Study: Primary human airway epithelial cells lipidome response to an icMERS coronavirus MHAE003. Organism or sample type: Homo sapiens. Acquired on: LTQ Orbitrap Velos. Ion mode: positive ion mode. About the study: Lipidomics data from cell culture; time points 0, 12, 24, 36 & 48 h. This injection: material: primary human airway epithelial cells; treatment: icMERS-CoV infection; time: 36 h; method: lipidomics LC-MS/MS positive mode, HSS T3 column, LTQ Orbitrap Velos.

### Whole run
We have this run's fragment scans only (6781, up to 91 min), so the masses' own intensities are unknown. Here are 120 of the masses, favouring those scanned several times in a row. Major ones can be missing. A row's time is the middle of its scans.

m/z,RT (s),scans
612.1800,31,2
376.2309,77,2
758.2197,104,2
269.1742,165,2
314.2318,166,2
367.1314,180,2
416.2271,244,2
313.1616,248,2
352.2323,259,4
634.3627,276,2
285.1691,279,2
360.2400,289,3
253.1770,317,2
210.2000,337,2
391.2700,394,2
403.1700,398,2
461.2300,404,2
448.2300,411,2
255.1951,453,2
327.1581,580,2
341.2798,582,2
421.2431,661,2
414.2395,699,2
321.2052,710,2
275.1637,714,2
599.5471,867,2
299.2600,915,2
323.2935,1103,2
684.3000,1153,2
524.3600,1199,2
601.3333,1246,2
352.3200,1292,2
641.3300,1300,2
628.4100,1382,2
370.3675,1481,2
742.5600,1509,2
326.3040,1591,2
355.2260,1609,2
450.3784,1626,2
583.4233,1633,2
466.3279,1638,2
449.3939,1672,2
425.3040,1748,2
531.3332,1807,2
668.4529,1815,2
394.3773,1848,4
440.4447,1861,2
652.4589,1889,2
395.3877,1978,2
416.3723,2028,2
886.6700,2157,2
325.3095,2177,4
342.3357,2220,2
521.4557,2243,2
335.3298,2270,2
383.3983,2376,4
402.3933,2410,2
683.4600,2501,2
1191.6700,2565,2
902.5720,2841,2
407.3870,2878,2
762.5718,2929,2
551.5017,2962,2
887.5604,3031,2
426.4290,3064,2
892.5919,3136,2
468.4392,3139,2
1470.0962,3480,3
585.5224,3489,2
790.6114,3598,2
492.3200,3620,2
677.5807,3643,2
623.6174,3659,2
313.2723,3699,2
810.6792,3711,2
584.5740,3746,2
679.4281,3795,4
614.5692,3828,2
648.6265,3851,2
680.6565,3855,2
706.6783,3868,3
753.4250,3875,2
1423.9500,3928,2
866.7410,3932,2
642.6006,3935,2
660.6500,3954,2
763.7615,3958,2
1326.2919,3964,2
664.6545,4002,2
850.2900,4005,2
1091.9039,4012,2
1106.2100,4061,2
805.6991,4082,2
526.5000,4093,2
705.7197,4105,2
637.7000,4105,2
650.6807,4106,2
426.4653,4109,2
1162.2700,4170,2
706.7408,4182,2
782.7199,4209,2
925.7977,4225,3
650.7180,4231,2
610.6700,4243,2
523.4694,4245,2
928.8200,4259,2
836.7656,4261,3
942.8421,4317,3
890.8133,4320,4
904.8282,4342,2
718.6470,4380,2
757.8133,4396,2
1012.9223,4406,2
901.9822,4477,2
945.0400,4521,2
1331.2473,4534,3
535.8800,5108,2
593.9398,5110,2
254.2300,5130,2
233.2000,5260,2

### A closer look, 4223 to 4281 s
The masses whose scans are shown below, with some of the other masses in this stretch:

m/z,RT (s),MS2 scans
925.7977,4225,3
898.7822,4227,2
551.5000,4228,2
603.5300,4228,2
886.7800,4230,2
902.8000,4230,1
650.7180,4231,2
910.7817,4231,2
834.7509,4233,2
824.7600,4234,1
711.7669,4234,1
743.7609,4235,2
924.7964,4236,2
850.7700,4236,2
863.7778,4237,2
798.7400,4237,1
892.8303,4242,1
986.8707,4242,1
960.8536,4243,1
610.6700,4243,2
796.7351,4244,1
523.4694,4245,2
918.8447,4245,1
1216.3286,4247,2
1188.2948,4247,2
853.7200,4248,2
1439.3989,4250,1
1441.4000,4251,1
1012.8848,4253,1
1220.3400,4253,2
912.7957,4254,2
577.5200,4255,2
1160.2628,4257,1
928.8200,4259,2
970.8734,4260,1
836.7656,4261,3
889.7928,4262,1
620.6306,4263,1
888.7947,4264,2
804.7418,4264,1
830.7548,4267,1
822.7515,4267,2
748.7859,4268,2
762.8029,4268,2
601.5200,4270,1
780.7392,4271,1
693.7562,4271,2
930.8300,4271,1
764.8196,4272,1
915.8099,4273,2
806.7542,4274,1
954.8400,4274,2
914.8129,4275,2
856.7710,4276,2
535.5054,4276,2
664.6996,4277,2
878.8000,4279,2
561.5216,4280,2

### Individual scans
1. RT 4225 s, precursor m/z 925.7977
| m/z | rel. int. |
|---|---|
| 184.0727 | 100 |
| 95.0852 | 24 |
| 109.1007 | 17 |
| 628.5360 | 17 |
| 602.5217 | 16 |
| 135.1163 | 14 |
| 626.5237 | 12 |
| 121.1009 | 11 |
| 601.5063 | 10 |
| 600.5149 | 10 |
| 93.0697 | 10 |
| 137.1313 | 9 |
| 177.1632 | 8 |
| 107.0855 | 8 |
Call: By mass alone: 135.1163 C10H15+, 121.1009 C9H13+, 109.1007 C8H13+, 107.0855 C8H11+, 95.0852 C7H11+, 93.0697 C7H9+. No formula scored well. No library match.

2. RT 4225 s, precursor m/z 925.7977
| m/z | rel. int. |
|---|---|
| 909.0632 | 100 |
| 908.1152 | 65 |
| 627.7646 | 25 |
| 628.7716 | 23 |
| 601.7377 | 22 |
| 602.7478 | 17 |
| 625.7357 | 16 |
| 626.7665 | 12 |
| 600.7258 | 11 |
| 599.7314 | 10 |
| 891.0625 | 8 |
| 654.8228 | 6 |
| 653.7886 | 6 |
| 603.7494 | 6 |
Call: Tentative composition C59H106NO6+. The selected precursor is its M+1 isotope peak.

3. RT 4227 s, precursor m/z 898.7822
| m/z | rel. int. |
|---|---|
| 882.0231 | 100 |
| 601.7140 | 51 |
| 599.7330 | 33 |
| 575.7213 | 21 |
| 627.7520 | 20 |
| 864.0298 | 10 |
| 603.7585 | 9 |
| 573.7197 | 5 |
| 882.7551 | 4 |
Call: Tentative composition C57H104NO6+. Some main peaks are unassigned, so the spectrum may be mixed.

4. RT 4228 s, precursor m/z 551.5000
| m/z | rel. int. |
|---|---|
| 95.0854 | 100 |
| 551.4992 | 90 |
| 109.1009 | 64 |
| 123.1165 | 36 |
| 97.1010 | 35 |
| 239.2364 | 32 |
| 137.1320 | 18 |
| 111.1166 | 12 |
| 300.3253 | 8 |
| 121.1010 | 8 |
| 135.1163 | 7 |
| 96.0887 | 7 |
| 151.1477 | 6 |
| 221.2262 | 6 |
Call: Composition C35H67O4+; not identified further. Estimated probability 1.00. Class: Glycerolipids.
Peak formulas, by exact mass:
95.0854 C7H11+
97.1010 C7H13+
109.1009 C8H13+
111.1166 C8H15+
121.1010 C9H13+
123.1165 C9H15+
135.1163 C10H15+
137.1320 C10H17+
151.1477 C11H19+
221.2262 C16H29+
239.2364 C16H31O+
551.4992 precursor

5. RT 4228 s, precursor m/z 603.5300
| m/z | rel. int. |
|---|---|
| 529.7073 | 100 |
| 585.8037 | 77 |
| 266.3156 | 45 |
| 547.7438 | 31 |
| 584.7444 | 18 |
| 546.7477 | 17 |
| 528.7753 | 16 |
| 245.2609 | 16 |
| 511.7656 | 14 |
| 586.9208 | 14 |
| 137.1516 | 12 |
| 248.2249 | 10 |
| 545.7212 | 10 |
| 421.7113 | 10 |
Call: Composition C39H71O4+; not identified further. A better scan would help confirm this.

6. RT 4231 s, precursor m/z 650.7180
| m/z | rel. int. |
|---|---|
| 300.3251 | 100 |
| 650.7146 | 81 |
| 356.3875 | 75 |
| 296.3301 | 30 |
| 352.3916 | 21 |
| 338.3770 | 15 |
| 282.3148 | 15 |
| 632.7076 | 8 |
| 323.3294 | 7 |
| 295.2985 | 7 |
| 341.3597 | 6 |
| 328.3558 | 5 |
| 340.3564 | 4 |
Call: Candidate ion formulas, none certain: C44H92NO+ 0.51. The first would be C44H91NO as [M+H]+. If C44H92NO+: fragment formulas: 632.7076 C44H90N+, 356.3875 C23H50NO+, 352.3916 C24H50N+, 340.3564 C22H46NO+, 338.3770 C23H48N+, 328.3558 C21H46NO+, 323.3294 C22H43O+, 300.3251 C19H42NO+, 296.3301 C20H42N+, 295.2985 C20H39O+, 282.3148 C19H40N+. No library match.

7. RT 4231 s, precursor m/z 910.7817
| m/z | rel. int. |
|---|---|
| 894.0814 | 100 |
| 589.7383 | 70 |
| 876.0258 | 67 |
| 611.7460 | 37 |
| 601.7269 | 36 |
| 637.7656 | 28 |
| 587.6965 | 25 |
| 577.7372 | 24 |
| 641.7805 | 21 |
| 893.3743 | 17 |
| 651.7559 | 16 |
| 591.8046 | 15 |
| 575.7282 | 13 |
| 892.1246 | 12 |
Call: Tentative composition C58H104NO6+.

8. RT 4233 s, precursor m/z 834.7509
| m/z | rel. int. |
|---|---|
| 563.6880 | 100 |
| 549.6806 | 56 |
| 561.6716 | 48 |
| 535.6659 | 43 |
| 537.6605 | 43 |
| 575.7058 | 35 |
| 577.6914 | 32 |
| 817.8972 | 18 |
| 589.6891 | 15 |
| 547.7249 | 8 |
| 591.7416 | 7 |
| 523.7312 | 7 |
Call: Tentative composition C52H100NO6+.

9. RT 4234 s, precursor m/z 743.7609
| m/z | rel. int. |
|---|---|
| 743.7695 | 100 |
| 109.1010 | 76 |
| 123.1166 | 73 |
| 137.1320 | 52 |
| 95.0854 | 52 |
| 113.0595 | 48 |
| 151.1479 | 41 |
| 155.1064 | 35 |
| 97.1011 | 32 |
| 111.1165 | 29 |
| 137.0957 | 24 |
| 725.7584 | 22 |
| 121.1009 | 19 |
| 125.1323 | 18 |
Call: Candidate ion formulas, none certain: C51H99O2+ 0.69. The first would be C51H98O2 as [M+H]+. If C51H99O2+: fragments: 155.1064 C9H15O2+, 151.1479 C11H19+, 137.1320 C10H17+, 137.0957 C9H13O+, 125.1323 C9H17+, 123.1166 C9H15+, 121.1009 C9H13+, 113.0595 C6H9O2+, 111.1165 C8H15+, 109.1010 C8H13+, 97.1011 C7H13+, 95.0854 C7H11+. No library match.

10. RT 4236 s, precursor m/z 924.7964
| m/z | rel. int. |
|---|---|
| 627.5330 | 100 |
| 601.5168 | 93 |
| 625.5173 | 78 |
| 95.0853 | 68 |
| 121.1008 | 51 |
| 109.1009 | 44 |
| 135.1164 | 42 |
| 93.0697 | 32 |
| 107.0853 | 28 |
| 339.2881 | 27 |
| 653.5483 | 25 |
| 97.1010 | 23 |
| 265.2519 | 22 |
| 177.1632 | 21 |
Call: Lipid: TG 56:6 (C59H102O6, [M+NH4]+). Only the total of carbons and double bonds is known.
Peak formulas, by exact mass:
93.0697 C7H9+
95.0853 C7H11+
97.1010 C7H13+
107.0853 C8H11+
109.1009 C8H13+
121.1008 C9H13+
135.1164 C10H15+
177.1632 C13H21+
265.2519 C18H33O+
339.2881 C21H39O3+
601.5168 C39H69O4+
625.5173 C41H69O4+
627.5330 C41H71O4+
653.5483 C43H73O4+

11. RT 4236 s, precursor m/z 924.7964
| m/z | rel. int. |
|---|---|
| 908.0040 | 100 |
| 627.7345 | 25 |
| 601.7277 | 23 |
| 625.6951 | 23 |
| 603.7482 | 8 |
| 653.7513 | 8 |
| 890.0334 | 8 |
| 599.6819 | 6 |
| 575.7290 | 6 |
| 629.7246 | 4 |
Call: Tentative composition C59H106NO6+. A better scan would help confirm this. Some main peaks are unassigned, so the spectrum may be mixed.

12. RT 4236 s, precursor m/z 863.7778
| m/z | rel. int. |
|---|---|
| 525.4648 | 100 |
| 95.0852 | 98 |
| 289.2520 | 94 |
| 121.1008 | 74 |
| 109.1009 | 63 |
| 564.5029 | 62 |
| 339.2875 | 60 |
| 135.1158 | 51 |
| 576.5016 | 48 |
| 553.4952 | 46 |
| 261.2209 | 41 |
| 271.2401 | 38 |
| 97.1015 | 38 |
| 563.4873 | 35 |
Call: By mass alone: 135.1158 C10H15+, 121.1008 C9H13+, 109.1009 C8H13+, 97.1015 C7H13+, 95.0852 C7H11+. No formula scored well. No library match.

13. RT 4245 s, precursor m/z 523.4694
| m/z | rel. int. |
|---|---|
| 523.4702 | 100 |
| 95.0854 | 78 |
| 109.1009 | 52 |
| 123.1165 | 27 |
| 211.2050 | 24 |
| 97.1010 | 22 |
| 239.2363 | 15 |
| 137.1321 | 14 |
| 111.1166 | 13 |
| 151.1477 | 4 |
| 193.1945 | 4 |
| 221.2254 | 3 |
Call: Tentative composition C33H63O4+.
Peak formulas, by exact mass:
95.0854 C7H11+
97.1010 C7H13+
109.1009 C8H13+
111.1166 C8H15+
123.1165 C9H15+
137.1321 C10H17+
151.1477 C11H19+
193.1945 C14H25+
211.2050 C14H27O+
221.2254 C16H29+
239.2363 C16H31O+
523.4702 precursor

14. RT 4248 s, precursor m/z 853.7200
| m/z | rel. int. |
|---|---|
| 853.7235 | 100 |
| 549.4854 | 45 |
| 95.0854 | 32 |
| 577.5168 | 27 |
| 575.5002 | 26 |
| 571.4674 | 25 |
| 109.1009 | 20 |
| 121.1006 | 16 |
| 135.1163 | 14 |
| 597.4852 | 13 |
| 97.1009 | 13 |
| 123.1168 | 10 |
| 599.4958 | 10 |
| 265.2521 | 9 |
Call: C53H98NaO6+; most likely C53H98O6 as [M+Na]+. No structure assigned. Estimated probability 0.87. Class: Glycerolipids. A better scan would help confirm this.
Peak formulas, by exact mass:
95.0854 C7H11+
97.1009 C7H13+
109.1009 C8H13+
121.1006 C9H13+
123.1168 C9H15+
135.1163 C10H15+
265.2521 C18H33O+
597.4852 C37H66NaO4+
599.4958 C37H68NaO4+
853.7235 precursor

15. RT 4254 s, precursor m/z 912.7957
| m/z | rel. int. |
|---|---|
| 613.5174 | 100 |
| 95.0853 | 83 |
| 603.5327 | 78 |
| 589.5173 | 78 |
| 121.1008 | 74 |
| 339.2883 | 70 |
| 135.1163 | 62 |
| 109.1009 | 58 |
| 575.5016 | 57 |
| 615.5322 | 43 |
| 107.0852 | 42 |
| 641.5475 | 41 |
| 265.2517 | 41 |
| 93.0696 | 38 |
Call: [M+NH4]+ of TG 55:5, C58H102O6 (rule-based lipid annotation). Sum composition; the individual chains are not resolved.
Peak formulas, by exact mass:
93.0696 C7H9+
95.0853 C7H11+
107.0852 C8H11+
109.1009 C8H13+
121.1008 C9H13+
135.1163 C10H15+
265.2517 C18H33O+
339.2883 C21H39O3+
575.5016 C37H67O4+
589.5173 C38H69O4+
603.5327 C39H71O4+
613.5174 C40H69O4+
615.5322 C40H71O4+
641.5475 C42H73O4+

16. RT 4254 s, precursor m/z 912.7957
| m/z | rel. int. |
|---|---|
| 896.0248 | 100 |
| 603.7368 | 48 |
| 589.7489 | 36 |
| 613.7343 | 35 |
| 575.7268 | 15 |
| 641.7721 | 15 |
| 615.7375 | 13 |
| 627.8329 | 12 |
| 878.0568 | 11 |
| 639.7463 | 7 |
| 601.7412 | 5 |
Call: Tentative composition C58H106NO6+.

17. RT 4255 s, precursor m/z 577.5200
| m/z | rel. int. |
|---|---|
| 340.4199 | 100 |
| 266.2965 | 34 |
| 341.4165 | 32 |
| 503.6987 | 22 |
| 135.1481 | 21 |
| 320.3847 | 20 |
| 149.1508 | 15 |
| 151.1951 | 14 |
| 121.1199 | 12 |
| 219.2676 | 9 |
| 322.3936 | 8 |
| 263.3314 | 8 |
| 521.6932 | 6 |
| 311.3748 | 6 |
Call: Composition C37H69O4+; not identified further. A better scan would help confirm this.

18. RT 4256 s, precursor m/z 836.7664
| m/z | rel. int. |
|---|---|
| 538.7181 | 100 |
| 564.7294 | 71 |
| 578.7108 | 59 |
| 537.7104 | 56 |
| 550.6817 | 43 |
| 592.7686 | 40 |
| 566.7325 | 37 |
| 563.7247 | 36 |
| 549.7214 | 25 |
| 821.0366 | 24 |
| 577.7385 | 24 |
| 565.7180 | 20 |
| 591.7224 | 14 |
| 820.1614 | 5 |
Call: Composition C52H102NO6+; not identified further. A better scan would help confirm this.

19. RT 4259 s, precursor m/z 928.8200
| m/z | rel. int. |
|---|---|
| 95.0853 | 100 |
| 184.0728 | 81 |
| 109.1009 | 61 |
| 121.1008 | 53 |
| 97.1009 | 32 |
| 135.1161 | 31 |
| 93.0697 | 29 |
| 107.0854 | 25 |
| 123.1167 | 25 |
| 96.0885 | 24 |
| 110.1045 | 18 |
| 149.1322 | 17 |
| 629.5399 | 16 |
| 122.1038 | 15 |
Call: By mass alone: 149.1322 C11H17+, 135.1161 C10H15+, 123.1167 C9H15+, 121.1008 C9H13+, 109.1009 C8H13+, 107.0854 C8H11+, 97.1009 C7H13+, 95.0853 C7H11+, 93.0697 C7H9+. No formula scored well. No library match.

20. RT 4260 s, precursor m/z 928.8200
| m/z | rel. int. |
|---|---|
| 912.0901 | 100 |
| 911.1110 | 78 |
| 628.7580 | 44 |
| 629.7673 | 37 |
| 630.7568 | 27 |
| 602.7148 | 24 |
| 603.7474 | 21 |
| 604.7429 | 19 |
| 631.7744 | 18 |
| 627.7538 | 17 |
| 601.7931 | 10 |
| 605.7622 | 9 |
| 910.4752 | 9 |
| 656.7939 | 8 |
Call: Tentative composition C59H108NO6+. The selected precursor is its M+2 isotope peak.

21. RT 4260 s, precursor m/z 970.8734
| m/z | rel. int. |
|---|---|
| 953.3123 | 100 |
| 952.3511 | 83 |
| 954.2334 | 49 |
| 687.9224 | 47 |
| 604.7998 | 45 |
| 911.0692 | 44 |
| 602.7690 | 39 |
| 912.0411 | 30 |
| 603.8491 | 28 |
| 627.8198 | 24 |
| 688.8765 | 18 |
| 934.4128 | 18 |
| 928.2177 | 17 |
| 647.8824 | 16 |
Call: Tentative composition C62H116NO6+.

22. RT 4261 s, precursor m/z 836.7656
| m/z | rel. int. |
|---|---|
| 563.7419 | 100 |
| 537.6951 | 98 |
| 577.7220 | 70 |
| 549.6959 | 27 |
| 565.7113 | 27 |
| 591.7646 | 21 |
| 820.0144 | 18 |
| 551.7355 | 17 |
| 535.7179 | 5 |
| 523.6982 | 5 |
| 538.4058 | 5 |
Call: Composition C52H102NO6+; not identified further. A better scan would help confirm this.

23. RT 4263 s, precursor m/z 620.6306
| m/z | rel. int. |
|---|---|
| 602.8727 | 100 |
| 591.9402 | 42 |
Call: Tentative composition C41H82NO2+. A better scan would help confirm this.

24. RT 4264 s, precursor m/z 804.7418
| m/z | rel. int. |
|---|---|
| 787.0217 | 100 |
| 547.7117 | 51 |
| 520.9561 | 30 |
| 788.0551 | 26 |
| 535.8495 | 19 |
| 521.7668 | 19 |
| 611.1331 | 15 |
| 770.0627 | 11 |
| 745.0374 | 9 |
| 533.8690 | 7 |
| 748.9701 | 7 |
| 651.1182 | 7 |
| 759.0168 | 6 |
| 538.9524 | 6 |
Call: Tentative composition C51H98NO5+. Another ion of the same compound would help confirm this.

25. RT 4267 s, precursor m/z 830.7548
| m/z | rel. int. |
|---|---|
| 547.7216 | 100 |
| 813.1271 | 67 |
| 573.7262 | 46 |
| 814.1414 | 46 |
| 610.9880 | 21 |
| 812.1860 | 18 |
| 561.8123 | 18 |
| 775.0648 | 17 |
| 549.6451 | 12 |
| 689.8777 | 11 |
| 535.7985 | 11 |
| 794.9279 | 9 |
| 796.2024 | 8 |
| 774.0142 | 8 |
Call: Tentative composition C53H100NO5+. A better scan would help confirm this.

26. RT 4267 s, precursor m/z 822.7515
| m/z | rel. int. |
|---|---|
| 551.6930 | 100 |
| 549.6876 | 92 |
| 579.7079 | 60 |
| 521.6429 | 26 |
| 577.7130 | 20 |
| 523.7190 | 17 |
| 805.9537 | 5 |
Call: Tentative composition C51H100NO6+.

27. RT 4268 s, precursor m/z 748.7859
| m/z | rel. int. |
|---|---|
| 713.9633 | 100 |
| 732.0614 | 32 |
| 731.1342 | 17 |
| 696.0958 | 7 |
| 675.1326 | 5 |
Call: Tentative composition C50H102NO2+. A better scan would help confirm this. Some main peaks are unassigned, so the spectrum may be mixed.

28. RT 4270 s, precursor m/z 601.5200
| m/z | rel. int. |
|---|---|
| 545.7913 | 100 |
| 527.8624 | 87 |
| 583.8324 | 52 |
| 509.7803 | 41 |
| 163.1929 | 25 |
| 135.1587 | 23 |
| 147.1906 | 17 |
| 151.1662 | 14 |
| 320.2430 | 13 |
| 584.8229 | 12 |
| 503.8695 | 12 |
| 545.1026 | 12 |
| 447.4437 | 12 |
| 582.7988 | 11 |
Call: Tentative composition C39H69O4+. A better scan would help confirm this.

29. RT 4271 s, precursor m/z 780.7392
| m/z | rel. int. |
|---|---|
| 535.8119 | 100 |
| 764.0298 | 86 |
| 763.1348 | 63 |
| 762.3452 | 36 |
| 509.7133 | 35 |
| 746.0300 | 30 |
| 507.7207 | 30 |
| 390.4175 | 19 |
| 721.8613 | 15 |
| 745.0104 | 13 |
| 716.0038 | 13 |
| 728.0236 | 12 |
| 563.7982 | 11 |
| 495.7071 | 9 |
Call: Tentative composition C49H98NO5+. A better scan would help confirm this.

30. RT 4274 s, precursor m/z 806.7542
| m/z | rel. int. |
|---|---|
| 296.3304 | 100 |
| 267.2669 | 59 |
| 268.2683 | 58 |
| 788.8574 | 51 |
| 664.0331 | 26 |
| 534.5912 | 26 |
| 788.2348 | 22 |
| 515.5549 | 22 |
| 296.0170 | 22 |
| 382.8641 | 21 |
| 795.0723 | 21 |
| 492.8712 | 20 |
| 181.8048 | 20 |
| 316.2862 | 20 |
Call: Tentative composition C51H100NO5+.

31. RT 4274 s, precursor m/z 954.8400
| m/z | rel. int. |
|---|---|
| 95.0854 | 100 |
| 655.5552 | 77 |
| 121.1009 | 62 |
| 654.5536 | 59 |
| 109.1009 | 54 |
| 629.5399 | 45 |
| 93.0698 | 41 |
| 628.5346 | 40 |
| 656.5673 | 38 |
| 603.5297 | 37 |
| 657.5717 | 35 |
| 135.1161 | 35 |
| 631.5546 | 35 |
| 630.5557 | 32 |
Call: Formula only (level 4): ion C61H112NO6+; adduct uncertain.
Peak formulas, by exact mass:
93.0698 C7H9+
95.0854 C7H11+
109.1009 C8H13+
121.1009 C9H13+
135.1161 C10H15+
603.5297 C39H71O4+
629.5399 C40H71NO4+•
630.5557 C41H74O4+•
631.5546 C40H73NO4+•
654.5536 C43H74O4+•
655.5552 C42H73NO4+•
657.5717 C42H75NO4+•

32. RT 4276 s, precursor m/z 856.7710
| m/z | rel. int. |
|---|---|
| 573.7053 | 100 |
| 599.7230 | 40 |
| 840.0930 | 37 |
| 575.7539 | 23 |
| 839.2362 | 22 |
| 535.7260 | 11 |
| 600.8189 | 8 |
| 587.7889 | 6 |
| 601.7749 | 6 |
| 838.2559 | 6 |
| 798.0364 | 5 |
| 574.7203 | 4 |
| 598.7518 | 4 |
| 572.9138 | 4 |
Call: Tentative composition C55H102NO5+. A better scan would help confirm this. Some main peaks are unassigned, so the spectrum may be mixed.

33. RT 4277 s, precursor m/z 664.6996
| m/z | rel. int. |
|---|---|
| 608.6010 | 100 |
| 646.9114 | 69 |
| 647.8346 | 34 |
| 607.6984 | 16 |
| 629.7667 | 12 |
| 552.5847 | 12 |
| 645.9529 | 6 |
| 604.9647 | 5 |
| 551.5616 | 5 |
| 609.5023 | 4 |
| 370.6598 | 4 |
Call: Reads as inorganic or metal-containing ion. A better scan would help confirm this. Estimated probability 0.74.

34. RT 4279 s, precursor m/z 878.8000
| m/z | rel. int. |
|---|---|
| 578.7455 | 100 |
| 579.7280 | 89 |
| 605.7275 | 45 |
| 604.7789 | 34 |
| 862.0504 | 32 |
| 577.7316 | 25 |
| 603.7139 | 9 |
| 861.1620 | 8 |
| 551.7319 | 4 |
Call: Tentative composition C55H106NO6+. The selected precursor is its M+2 isotope peak.

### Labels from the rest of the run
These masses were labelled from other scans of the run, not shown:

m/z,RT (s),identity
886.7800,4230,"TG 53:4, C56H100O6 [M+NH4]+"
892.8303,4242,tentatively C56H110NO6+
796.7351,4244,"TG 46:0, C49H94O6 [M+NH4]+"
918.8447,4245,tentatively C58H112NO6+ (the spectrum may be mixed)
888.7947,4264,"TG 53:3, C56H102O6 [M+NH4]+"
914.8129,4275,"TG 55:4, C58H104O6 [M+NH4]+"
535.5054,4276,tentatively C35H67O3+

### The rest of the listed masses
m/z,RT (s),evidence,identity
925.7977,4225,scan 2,perhaps an isotope peak of C59H106NO6+
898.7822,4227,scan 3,tentatively C57H104NO6+ (the spectrum may be mixed)
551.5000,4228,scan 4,C35H67O4+
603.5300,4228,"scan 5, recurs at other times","probably C39H71O4+ (perhaps background, or a peak's tail)"
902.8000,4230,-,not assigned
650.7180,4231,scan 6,not assigned
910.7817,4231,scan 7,tentatively C58H104NO6+
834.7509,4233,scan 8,tentatively C52H100NO6+
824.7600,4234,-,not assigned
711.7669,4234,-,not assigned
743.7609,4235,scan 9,not assigned
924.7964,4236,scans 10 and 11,"TG 56:6, C59H102O6 [M+NH4]+"
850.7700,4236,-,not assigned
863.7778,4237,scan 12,not assigned
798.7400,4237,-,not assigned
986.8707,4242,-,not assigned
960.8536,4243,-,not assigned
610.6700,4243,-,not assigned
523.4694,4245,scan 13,tentatively C33H63O4+
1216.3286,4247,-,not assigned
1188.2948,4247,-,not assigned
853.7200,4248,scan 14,probably C53H98O6 [M+Na]+
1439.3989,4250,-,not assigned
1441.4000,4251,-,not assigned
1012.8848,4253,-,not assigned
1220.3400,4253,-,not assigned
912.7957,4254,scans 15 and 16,"TG 55:5, C58H102O6 [M+NH4]+"
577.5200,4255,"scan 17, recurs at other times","probably C37H69O4+ (perhaps background, or a peak's tail)"
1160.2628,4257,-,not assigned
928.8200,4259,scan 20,perhaps an isotope peak of C59H108NO6+
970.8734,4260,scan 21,tentatively C62H116NO6+
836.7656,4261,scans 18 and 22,probably C52H102NO6+
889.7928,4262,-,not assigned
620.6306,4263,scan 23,tentatively C41H82NO2+
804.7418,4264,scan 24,tentatively C51H98NO5+
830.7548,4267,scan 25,tentatively C53H100NO5+
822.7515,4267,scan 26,tentatively C51H100NO6+
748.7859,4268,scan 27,tentatively C50H102NO2+ (the spectrum may be mixed)
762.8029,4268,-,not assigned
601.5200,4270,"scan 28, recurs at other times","tentatively C39H69O4+ (perhaps background, or a peak's tail)"
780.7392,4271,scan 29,tentatively C49H98NO5+
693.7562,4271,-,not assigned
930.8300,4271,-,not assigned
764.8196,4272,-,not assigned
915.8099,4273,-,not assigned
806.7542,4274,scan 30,tentatively C51H100NO5+
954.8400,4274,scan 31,C61H112NO6+
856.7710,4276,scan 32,tentatively C55H102NO5+ (the spectrum may be mixed)
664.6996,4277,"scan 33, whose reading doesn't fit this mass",not assigned
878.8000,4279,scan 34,perhaps an isotope peak of C55H106NO6+
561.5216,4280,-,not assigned